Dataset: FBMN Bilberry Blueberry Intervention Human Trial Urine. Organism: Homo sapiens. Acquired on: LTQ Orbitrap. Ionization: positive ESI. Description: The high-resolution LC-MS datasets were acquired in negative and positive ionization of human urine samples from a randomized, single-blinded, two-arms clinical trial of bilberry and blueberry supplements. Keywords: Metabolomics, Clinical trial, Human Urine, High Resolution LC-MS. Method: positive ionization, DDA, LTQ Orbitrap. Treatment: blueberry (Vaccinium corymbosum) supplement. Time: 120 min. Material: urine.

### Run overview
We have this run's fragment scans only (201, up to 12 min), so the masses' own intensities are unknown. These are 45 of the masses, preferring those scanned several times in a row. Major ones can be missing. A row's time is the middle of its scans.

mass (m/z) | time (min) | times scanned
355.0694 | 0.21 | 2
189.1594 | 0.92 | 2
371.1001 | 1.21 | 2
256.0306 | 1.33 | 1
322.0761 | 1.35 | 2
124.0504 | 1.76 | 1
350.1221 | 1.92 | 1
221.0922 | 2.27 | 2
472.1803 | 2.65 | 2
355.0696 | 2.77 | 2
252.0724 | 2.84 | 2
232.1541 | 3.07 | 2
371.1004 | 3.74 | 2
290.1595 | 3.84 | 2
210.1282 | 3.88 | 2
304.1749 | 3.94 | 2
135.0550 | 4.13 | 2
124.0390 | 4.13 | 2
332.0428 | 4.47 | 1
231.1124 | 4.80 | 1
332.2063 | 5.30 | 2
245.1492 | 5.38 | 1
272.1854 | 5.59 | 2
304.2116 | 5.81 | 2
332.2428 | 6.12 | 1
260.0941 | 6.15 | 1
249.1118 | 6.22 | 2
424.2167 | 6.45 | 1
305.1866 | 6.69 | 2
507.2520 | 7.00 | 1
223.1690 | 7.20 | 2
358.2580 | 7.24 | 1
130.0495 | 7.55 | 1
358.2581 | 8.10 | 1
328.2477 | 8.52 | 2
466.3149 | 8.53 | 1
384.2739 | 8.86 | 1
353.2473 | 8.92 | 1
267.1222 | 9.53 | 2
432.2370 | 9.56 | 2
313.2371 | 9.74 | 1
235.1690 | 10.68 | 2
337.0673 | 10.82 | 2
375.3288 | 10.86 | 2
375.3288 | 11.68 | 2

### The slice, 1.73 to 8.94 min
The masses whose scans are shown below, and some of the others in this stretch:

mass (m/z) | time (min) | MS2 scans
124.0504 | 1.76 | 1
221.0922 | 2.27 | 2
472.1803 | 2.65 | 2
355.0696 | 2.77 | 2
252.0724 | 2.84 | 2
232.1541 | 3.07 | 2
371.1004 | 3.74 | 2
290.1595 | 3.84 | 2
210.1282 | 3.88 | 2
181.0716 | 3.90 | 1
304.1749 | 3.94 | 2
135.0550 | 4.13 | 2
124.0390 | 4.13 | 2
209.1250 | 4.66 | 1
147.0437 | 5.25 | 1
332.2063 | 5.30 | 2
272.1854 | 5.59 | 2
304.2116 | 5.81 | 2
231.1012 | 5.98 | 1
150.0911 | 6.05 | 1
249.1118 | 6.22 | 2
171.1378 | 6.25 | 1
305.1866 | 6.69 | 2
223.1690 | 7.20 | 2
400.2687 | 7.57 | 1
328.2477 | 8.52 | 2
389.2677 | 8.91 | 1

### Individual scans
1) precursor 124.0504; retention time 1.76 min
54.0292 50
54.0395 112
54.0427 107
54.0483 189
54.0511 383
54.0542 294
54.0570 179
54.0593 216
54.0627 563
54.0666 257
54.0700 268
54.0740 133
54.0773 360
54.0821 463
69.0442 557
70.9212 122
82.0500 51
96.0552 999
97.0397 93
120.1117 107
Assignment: Ion C5H6N3O+, likely [M+H]+ of C5H5N3O; structure open. Much of the strong signal is not assigned to this ion.

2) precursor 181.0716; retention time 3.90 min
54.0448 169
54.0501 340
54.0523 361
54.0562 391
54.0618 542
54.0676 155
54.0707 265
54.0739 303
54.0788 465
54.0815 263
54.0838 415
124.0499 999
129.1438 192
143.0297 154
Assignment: Ion C7H9N4O2+, likely [M+H]+ of C7H8N4O2; structure open. Much of the strong signal is not assigned to this ion.

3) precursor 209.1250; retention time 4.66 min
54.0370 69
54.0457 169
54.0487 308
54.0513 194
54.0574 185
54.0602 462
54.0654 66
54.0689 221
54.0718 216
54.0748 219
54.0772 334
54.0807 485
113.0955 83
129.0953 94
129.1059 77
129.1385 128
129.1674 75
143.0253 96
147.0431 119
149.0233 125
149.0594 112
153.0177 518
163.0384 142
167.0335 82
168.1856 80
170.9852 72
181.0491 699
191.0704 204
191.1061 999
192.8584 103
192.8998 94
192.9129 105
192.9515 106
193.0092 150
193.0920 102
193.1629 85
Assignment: Unknown.

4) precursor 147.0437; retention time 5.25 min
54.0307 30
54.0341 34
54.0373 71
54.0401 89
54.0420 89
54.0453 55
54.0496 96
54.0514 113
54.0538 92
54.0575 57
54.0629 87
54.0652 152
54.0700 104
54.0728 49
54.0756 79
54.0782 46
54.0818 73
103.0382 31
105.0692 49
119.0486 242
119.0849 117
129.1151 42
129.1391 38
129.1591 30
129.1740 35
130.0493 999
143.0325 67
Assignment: Best ion formula, uncertain: C9H7O2+. Much of the strong signal is not assigned to this ion.

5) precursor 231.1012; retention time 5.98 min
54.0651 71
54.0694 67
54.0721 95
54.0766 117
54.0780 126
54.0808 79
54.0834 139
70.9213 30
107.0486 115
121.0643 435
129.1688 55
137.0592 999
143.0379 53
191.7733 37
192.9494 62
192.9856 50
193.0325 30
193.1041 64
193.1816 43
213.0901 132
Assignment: Ion C14H15O3+, likely [M+H]+ of C14H14O3; structure open.
Ranked candidates for C14H14O3 [M+H]+: 0.24 Dihydroresveratrol, Oc1ccc(CCc2cc(O)cc(O)c2)cc1 | 0.11 Demethylbatatasin IV, Oc1cc(O)cc(CCc2ccccc2O)c1 | 0.04 Oc1cccc(CCc2cc(O)cc(O)c2)c1 | 0.61 none of these
Peaks: 107.0486 C7H7O+ | 121.0643 C8H9O+ | 137.0592 C8H9O2+ | 213.0901 C14H13O2+

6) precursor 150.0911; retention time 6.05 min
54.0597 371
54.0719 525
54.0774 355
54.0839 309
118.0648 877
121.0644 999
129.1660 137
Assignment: Ion C9H12NO+, likely [M+H]+ of C9H11NO; structure open.

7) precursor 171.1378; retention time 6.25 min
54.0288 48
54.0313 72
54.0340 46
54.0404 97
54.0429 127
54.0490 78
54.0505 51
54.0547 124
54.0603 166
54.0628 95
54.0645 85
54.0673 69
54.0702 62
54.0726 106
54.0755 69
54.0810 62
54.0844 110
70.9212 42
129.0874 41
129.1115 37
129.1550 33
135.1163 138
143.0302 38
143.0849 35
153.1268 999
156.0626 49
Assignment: Ion C10H19O2+, likely [M+H]+ of C10H18O2; structure open.
Peaks: 135.1163 C10H15+ | 153.1268 C10H17O+

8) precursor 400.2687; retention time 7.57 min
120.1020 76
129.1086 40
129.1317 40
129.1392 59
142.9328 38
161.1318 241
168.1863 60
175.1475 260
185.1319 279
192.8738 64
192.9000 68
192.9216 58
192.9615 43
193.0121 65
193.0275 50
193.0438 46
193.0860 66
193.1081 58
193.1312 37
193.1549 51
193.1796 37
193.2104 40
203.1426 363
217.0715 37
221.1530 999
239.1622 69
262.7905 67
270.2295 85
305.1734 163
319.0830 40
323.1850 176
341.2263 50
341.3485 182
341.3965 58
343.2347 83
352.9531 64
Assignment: Best ion formula, uncertain: C21H38NO6+.
Peaks: 161.1318 C12H17+ | 175.1475 C13H19+ | 185.1319 C14H17+ | 193.0860 C11H13O3+ | 203.1426 C14H19O+ | 221.1530 C14H21O2+ | 305.1734 C18H25O4+ | 323.1850 C18H27O5+

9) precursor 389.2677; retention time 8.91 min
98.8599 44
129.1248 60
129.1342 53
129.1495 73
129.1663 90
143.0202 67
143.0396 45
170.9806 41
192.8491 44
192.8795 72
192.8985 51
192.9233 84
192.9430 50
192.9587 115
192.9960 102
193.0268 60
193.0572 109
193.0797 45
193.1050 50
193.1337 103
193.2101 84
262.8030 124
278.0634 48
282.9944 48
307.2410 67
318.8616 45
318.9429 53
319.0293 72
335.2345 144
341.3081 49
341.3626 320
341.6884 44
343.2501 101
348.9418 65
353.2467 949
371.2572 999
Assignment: Ion C24H37O4+, likely [M+H]+ of C24H36O4; structure open.
Ranked candidates for C24H36O4 [M+H]+: 0.10 3beta-Hydroxy-11-oxo-5beta-chol-8-en-24-oic Acid, CC(CCC(=O)O)C1CCC2C3=C(C(=O)CC21C)C1(C)CCC(O)CC1CC3 | 0.09 3,12-Diketocholanic acid, CC(CCC(=O)O)C1CCC2C3CCC4CC(=O)CCC4(C)C3CC(=O)C12C | 0.07 3alpha-Hydroxy-15-oxo-5beta-chol-8-en-24-oic Acid, CC(CCC(=O)O)C1CC(=O)C2C3=C(CCC21C)C1(C)CCC(O)CC1CC3 | 0.74 none of these
Peaks: 307.2410 C23H31+ | 353.2467 C24H33O2+ | 371.2572 C24H35O3+

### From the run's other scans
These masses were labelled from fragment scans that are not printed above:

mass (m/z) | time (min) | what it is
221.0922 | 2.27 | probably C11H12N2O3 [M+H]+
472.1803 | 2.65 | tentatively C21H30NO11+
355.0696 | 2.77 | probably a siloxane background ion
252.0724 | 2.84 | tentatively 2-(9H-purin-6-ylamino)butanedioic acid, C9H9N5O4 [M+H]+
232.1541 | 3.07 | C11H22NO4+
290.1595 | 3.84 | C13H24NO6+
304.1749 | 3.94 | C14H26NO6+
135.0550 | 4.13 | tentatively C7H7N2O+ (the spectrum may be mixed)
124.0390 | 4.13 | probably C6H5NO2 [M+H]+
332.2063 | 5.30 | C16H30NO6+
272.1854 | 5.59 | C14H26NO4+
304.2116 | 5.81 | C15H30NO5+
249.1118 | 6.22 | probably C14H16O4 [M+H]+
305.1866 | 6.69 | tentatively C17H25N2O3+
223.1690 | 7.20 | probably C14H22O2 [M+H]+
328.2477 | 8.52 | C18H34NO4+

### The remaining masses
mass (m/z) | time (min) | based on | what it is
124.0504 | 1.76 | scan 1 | probably C5H5N3O [M+H]+ (the spectrum may be mixed)
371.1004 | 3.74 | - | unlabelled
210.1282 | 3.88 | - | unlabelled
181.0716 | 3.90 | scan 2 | probably C7H8N4O2 [M+H]+ (the spectrum may be mixed)
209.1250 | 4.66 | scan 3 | unlabelled
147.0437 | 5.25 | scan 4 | tentatively C9H7O2+ (the spectrum may be mixed)
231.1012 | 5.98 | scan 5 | probably C14H14O3 [M+H]+
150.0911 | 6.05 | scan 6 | probably C9H11NO [M+H]+
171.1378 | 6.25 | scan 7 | probably C10H18O2 [M+H]+
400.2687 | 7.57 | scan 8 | tentatively C21H38NO6+
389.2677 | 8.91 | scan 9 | probably C24H36O4 [M+H]+